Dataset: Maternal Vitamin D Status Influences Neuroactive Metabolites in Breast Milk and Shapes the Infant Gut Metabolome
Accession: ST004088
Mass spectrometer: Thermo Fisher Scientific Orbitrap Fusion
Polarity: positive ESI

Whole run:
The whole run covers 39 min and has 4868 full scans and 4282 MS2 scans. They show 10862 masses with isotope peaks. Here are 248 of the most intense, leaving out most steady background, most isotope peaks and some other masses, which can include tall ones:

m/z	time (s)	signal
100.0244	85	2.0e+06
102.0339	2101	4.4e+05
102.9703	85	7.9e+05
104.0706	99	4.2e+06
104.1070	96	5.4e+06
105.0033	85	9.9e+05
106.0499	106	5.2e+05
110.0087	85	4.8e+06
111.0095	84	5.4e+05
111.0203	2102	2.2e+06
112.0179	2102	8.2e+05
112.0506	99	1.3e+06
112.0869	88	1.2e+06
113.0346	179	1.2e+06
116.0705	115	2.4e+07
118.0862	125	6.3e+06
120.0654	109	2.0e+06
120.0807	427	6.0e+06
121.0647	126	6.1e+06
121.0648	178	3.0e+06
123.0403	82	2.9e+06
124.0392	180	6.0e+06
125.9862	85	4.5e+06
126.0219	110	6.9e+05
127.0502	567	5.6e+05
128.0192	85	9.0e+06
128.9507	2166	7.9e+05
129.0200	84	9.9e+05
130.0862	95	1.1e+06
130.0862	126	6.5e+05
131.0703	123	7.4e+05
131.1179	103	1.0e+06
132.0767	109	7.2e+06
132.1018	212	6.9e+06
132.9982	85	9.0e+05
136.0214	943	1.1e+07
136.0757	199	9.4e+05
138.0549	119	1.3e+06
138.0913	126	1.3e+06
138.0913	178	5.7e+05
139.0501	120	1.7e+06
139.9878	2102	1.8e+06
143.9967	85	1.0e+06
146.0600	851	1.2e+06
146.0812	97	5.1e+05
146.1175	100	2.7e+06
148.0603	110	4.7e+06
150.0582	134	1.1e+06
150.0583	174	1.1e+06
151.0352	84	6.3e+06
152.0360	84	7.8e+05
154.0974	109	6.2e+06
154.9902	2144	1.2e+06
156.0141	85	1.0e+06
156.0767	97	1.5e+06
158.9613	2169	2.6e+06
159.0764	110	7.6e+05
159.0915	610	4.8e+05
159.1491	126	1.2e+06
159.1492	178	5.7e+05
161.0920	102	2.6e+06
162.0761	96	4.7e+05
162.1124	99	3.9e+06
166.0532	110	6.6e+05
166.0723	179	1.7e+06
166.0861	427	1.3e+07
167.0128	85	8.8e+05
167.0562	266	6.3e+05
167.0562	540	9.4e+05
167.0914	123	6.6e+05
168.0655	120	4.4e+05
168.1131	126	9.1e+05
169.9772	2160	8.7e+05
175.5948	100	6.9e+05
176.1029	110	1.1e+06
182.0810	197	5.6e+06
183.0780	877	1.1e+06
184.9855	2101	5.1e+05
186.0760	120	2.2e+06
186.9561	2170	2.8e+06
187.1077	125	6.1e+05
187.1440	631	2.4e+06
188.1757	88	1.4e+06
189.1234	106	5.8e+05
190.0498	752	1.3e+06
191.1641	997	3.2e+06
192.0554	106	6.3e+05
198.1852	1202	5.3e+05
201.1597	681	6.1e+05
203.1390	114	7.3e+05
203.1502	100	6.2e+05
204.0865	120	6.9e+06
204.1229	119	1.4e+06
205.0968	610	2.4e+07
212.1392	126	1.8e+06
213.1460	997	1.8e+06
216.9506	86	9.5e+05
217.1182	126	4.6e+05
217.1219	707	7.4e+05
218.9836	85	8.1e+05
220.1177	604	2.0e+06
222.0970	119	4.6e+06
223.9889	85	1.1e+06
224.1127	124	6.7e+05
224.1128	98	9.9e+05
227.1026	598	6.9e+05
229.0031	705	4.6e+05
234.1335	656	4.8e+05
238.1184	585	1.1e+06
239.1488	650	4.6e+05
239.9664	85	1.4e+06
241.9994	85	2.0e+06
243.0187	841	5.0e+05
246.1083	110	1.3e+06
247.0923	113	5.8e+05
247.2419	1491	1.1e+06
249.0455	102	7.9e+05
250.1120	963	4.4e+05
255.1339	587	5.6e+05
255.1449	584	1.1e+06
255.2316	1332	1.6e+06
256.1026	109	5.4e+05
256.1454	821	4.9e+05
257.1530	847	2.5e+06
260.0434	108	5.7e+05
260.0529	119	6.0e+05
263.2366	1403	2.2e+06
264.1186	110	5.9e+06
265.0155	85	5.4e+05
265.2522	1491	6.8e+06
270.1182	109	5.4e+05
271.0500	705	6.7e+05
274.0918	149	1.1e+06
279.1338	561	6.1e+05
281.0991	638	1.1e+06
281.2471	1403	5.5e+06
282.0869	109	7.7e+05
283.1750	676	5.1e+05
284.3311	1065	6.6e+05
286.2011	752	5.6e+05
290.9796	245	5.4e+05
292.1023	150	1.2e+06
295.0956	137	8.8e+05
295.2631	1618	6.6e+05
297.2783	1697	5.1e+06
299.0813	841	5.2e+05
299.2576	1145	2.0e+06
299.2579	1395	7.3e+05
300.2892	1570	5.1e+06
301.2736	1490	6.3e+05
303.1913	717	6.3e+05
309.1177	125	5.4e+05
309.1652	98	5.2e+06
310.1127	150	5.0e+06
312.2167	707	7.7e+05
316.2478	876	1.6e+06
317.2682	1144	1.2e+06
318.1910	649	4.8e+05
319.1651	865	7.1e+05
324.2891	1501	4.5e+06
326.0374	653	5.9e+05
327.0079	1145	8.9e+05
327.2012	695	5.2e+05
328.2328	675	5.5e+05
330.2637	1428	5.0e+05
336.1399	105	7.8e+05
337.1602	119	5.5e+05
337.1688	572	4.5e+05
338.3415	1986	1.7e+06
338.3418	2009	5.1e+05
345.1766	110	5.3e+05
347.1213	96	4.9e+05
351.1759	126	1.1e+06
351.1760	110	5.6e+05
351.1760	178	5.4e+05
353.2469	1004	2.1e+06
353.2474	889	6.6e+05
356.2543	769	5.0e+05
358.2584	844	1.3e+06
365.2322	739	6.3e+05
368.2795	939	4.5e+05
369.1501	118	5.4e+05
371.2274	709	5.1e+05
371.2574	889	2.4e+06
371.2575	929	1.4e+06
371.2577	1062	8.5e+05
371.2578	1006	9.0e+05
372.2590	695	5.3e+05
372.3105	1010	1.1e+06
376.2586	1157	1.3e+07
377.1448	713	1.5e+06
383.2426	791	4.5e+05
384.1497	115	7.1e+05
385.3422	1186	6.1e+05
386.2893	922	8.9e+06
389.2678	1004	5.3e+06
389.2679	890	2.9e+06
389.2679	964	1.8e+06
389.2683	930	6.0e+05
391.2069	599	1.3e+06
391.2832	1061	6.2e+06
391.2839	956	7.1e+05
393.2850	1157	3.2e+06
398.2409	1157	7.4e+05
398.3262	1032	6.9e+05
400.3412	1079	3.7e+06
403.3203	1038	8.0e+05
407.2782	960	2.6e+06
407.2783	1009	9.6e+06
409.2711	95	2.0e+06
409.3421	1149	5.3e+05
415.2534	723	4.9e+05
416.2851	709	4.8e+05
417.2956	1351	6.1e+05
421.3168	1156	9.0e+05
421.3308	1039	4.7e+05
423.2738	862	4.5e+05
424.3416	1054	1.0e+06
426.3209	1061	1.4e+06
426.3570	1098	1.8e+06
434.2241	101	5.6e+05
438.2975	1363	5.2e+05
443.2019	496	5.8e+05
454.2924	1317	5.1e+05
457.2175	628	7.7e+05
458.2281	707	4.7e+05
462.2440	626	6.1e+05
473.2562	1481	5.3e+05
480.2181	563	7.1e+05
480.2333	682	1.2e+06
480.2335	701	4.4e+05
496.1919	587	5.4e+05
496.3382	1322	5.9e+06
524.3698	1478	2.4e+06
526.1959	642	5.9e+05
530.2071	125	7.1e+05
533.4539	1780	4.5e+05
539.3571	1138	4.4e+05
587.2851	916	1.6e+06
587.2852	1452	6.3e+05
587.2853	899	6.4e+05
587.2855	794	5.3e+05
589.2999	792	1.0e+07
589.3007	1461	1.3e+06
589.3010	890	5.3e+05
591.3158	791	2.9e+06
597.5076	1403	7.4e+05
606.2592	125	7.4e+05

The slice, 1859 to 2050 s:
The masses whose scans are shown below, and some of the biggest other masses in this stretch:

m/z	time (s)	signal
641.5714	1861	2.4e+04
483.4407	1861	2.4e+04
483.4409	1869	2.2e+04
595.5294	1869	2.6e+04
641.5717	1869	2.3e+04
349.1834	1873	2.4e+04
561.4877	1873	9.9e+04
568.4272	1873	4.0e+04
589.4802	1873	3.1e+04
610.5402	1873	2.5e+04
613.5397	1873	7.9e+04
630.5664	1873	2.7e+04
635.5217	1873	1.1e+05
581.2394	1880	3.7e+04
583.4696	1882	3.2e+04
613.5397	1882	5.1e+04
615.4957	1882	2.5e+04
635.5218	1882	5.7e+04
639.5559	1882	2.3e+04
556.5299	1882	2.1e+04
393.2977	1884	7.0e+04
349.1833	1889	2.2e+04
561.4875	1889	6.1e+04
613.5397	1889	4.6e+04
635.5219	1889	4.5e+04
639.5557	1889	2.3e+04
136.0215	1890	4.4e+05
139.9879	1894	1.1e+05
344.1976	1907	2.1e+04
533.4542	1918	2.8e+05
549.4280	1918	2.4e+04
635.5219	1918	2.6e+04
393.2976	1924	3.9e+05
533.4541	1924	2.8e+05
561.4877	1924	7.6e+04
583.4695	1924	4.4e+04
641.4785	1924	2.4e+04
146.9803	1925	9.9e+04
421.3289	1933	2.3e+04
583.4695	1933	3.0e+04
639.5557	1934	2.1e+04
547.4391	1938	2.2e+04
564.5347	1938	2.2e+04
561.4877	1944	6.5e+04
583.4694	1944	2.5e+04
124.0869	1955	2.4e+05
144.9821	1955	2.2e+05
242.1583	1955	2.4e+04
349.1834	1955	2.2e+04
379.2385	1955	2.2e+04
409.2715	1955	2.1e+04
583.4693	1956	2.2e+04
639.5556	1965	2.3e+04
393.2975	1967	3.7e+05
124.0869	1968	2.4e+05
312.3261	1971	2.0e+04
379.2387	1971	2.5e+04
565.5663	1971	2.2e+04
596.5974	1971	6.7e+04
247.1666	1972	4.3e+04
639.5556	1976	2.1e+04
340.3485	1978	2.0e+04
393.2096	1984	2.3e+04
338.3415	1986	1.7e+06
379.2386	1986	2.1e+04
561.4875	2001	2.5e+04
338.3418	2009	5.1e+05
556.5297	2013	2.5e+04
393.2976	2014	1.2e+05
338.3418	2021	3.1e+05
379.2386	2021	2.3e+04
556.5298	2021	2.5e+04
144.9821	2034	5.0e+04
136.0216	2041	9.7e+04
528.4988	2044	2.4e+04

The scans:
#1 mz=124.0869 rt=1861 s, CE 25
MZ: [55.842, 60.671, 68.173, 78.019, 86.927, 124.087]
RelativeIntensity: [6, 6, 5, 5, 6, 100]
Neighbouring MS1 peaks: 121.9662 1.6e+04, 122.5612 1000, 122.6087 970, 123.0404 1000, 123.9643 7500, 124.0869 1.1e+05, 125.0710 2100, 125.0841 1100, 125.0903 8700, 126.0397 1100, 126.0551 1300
The ion is C6H10N3+. This scan alone may not settle the call.

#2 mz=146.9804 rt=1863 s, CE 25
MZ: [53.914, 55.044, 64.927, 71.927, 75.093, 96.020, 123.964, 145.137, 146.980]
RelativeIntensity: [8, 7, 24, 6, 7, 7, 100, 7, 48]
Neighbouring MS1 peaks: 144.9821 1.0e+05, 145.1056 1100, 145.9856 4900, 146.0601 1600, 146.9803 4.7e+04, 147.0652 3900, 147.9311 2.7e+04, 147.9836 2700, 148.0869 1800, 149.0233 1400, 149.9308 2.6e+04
Likely inorganic or metal-containing ion.

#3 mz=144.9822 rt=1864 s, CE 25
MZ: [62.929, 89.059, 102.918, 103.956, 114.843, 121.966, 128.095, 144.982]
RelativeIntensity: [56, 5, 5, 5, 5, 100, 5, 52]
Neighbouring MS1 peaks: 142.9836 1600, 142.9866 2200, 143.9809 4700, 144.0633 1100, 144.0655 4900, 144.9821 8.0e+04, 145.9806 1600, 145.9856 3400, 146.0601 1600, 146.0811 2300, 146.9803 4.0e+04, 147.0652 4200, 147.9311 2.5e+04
Likely inorganic or metal-containing ion.

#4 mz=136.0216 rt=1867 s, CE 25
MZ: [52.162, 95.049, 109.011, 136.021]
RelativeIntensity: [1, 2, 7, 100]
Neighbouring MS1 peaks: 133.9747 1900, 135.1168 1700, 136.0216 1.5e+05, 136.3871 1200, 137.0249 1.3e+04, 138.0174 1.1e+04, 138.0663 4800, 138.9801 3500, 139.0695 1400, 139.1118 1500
The ion is C7H6NS+.
Assigned peaks:
- m/z 109.011 C6H5S+
- m/z 136.021 C7H6NS+ precursor

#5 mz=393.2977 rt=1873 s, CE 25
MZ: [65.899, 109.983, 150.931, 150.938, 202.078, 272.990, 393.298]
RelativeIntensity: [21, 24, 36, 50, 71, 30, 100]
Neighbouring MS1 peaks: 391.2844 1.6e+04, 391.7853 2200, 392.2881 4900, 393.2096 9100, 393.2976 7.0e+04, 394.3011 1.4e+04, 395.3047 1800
The ion is C22H42NaO4+. Another ion of the same compound would help confirm this.

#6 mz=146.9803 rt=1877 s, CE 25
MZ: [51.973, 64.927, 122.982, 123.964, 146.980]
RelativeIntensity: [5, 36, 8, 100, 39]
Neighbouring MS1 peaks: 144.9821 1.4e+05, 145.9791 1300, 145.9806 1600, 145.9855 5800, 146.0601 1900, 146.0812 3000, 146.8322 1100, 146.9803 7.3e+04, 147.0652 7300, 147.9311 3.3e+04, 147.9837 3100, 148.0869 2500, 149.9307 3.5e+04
Likely inorganic or metal-containing ion.

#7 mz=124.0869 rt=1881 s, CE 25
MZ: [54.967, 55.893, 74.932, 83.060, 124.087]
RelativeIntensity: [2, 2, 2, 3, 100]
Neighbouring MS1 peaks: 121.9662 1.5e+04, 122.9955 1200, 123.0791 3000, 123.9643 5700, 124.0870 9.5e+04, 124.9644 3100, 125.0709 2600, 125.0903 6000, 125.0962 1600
The ion is C6H10N3+.

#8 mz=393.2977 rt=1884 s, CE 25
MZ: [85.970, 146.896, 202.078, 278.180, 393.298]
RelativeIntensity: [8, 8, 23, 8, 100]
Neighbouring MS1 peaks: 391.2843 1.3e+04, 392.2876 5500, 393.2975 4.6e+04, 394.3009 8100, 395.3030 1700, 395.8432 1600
The ion is C22H42NaO4+. Another ion of the same compound would help confirm this.

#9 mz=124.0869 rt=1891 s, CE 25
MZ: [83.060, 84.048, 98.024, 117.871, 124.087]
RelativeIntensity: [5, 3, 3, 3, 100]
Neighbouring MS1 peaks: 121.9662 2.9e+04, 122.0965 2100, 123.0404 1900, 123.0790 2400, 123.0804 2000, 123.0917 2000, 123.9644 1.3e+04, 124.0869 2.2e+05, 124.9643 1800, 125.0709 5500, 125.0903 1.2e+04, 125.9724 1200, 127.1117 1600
The ion is C6H10N3+.

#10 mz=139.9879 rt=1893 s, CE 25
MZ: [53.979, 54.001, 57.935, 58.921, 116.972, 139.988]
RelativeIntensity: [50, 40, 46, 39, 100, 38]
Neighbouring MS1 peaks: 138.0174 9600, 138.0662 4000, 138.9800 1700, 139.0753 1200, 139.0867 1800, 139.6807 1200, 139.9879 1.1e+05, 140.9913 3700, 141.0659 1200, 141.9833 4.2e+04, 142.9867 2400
Likely inorganic or metal-containing ion.

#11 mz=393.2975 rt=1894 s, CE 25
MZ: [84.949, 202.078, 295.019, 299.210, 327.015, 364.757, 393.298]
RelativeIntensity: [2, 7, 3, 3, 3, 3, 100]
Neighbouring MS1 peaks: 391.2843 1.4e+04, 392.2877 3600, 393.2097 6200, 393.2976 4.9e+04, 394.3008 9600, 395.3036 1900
The ion is C22H42NaO4+. Another ion of the same compound would help confirm this.

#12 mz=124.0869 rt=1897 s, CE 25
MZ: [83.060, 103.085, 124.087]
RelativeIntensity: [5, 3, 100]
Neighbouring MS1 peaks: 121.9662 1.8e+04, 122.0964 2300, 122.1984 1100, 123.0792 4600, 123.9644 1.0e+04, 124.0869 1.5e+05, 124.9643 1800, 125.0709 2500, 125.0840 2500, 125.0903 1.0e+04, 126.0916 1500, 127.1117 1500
The ion is C6H10N3+. This scan alone may not settle the call.
Assigned peaks:
- m/z 83.060 C4H7N2+
- m/z 124.087 C6H10N3+ precursor

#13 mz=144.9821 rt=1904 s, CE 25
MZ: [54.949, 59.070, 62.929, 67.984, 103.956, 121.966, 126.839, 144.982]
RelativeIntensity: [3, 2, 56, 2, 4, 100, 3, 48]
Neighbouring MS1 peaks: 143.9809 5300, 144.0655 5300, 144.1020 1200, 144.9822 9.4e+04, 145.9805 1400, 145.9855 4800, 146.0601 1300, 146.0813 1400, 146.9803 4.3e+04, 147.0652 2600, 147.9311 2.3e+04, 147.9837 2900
Likely inorganic or metal-containing ion.

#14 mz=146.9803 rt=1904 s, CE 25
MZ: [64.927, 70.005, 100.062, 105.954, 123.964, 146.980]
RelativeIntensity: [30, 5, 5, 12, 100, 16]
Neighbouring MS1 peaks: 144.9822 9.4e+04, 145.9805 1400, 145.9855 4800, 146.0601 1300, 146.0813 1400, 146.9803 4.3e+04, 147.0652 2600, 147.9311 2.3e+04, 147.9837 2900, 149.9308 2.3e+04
Likely inorganic or metal-containing ion.

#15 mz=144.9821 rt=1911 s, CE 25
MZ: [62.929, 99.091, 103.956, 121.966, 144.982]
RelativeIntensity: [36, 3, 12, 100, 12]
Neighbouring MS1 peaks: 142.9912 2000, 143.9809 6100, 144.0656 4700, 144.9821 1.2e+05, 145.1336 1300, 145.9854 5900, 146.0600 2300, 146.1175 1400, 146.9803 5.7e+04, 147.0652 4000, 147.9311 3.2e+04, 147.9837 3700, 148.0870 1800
Likely inorganic or metal-containing ion.

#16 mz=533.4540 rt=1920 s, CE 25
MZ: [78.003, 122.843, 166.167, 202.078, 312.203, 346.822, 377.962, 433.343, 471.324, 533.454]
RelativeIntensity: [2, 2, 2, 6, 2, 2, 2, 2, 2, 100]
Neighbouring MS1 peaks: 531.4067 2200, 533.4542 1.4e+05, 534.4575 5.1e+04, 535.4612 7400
The ion is C32H62NaO4+. Another ion of the same compound would help confirm this.

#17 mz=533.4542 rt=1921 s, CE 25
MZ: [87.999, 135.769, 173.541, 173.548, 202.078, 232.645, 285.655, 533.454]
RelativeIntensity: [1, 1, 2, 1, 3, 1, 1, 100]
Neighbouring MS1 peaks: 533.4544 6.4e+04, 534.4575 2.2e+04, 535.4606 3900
The ion is C32H62NaO4+. Another ion of the same compound would help confirm this.

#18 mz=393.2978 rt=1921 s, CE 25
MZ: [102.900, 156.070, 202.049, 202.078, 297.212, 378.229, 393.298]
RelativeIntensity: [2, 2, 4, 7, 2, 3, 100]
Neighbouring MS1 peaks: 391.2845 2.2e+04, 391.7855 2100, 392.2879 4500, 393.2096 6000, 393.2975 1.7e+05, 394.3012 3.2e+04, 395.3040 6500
Tentative composition C22H42NaO4+. This scan alone may not settle the call.

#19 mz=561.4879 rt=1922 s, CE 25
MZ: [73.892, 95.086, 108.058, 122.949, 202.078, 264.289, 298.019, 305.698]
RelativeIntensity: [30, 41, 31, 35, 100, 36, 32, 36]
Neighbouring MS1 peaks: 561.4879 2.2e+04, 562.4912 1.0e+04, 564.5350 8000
Tentative composition C36H65O4+.

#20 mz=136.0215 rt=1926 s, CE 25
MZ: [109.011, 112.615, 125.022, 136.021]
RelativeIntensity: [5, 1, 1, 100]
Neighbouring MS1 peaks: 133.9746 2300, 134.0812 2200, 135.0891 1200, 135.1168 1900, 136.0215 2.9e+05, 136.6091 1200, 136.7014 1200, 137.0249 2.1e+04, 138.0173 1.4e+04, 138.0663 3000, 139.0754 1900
Tentative composition C7H6NS+. This scan alone may not settle the call.
Assigned peaks:
- m/z 109.011 C6H5S+
- m/z 136.021 C7H6NS+ precursor

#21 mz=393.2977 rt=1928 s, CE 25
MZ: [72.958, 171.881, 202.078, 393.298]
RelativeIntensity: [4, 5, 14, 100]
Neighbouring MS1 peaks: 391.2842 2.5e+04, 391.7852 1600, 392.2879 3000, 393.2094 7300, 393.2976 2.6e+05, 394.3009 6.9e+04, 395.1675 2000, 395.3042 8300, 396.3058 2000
Tentative composition C22H42NaO4+. This scan alone may not settle the call.

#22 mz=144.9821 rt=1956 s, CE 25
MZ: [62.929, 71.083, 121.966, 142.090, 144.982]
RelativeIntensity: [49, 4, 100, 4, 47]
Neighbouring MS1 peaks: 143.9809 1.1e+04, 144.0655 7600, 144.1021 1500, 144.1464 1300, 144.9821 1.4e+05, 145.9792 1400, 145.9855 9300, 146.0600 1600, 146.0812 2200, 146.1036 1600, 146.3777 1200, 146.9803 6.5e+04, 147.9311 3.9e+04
Likely inorganic or metal-containing ion.

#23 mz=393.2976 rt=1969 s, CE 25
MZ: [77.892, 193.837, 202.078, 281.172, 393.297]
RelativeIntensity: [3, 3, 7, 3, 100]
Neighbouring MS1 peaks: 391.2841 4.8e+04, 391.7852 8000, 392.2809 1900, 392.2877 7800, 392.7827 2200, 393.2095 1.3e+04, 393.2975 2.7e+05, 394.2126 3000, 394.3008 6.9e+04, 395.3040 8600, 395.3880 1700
Tentative composition C22H42NaO4+.

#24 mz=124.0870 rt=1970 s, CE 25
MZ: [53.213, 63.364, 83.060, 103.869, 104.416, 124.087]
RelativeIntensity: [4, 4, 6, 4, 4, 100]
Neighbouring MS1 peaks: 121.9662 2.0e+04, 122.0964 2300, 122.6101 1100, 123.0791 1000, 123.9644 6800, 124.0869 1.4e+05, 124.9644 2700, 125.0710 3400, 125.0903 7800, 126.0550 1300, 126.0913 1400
The ion is C6H10N3+. This scan alone may not settle the call.

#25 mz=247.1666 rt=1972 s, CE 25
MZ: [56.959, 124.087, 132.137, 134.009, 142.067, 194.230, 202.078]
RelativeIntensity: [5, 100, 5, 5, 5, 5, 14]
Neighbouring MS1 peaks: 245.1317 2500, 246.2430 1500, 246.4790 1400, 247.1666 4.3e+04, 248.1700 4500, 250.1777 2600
Possibly a dimer of the ion at 124.087. Low-mass fragments fit 124.087 C6H10N3+. Ranked ion formulas (unconfirmed): C12H19N6+, score 0.21. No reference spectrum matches.

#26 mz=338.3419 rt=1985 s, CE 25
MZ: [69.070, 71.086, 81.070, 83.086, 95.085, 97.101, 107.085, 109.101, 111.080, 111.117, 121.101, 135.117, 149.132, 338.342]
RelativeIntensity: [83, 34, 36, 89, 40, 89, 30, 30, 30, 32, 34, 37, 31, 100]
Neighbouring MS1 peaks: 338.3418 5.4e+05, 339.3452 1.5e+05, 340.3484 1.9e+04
Ion C22H44NO+, likely [M+H]+ of C22H43NO; structure open.
Assigned peaks:
- m/z 69.070 C5H9+
- m/z 71.086 C5H11+
- m/z 81.070 C6H9+
- m/z 83.086 C6H11+
- m/z 95.085 C7H11+
- m/z 97.101 C7H13+
- m/z 107.085 C8H11+
- m/z 109.101 C8H13+
- m/z 111.080 C7H11O+
- m/z 111.117 C8H15+
- m/z 121.101 C9H13+
- m/z 135.117 C10H15+
- m/z 149.132 C11H17+
- m/z 338.342 C22H44NO+ precursor

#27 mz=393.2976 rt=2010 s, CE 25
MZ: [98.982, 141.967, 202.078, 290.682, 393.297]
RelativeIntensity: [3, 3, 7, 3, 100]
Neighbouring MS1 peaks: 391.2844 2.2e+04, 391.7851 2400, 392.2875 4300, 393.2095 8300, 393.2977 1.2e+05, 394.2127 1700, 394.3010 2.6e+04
The ion is C22H42NaO4+. Another ion of the same compound would help confirm this.

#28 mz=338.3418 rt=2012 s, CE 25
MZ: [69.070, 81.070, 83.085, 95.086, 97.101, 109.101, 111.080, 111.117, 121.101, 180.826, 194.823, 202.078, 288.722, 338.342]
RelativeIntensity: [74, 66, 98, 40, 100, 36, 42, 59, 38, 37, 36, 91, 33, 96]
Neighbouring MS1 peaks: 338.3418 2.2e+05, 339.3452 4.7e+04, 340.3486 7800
Ion C22H44NO+, likely [M+H]+ of C22H43NO; structure open.
Assigned peaks:
- m/z 69.070 C5H9+
- m/z 81.070 C6H9+
- m/z 83.085 C6H11+
- m/z 95.086 C7H11+
- m/z 97.101 C7H13+
- m/z 109.101 C8H13+
- m/z 111.080 C7H11O+
- m/z 111.117 C8H15+
- m/z 121.101 C9H13+
- m/z 338.342 C22H44NO+ precursor

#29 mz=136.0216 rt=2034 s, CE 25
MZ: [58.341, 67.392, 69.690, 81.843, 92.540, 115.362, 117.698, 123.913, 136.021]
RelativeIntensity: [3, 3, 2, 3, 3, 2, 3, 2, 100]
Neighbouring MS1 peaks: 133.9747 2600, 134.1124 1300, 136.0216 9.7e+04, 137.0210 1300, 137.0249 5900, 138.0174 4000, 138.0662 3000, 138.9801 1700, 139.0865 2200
Tentative composition C7H6NS+. This scan alone may not settle the call.

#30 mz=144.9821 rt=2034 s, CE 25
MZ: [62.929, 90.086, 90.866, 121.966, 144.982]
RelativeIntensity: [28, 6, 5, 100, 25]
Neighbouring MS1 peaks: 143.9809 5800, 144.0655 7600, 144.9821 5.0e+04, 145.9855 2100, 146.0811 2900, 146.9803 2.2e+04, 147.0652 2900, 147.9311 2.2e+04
Likely inorganic or metal-containing ion.

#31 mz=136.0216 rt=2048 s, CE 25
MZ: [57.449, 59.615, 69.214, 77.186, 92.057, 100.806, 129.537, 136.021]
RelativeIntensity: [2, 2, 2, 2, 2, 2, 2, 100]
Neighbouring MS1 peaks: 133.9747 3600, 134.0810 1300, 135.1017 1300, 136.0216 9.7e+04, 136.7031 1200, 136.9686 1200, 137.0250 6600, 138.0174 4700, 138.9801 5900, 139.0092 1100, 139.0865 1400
The ion is C7H6NS+. This scan alone may not settle the call.

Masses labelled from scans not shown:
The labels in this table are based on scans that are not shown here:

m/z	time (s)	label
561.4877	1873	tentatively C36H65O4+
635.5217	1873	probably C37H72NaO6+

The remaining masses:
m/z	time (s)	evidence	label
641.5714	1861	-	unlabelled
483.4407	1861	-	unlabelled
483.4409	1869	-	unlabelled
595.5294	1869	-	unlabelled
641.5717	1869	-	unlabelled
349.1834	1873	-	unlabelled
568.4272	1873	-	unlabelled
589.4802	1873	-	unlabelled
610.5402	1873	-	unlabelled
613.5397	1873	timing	probably [M+H]+ of the molecule that gives 635.5217 (C37H72O6)
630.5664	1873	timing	probably [M+NH4]+ of the molecule that gives 635.5217 (C37H72O6)
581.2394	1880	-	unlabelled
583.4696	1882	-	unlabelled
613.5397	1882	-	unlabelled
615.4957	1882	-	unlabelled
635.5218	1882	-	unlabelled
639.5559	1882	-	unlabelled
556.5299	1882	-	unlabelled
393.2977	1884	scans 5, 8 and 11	probably C22H42NaO4+
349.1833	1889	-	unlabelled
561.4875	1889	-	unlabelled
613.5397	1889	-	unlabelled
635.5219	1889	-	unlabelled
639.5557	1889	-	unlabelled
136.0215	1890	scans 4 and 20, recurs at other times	C7H6NS+ (perhaps background, or a peak's tail)
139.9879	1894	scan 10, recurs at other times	probably an inorganic or metal-containing ion (perhaps background, or a peak's tail)
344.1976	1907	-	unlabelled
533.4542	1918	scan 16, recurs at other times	probably C32H62NaO4+ (perhaps background, or a peak's tail)
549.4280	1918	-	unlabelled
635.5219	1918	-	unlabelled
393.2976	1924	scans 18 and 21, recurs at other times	tentatively C22H42NaO4+ (perhaps background, or a peak's tail)
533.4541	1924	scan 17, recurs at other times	probably C32H62NaO4+ (perhaps background, or a peak's tail)
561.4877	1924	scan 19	tentatively C36H65O4+
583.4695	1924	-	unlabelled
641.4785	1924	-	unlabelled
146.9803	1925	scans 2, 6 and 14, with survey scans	probably an isotope peak of 144.9821
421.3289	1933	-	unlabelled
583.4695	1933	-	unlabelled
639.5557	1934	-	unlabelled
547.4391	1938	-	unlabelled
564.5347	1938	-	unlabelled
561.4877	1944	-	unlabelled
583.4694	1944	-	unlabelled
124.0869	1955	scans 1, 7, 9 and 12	probably C6H10N3+
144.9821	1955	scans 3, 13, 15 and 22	probably an inorganic or metal-containing ion
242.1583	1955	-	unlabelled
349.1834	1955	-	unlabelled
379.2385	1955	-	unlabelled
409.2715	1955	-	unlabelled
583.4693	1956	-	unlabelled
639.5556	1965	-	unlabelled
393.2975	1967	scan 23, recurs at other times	tentatively C22H42NaO4+ (perhaps background, or a peak's tail)
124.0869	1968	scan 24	probably C6H10N3+
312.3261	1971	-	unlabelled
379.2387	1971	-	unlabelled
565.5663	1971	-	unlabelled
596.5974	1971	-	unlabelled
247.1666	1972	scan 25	unlabelled
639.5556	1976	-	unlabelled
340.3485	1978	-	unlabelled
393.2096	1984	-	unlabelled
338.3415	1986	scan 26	probably C22H43NO [M+H]+
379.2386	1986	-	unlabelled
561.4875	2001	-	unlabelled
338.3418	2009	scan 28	probably C22H43NO [M+H]+
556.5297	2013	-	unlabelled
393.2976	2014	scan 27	probably C22H42NaO4+
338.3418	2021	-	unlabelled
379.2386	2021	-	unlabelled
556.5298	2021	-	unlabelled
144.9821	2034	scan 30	probably an inorganic or metal-containing ion
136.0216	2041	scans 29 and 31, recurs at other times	tentatively C7H6NS+ (perhaps background, or a peak's tail)
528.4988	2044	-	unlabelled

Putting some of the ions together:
- At 1873 s, 3 masses probably come from one molecule, C37H72O6: 635.5217 [M+Na]+, 613.5397 [M+H]+ and 630.5664 [M+NH4]+.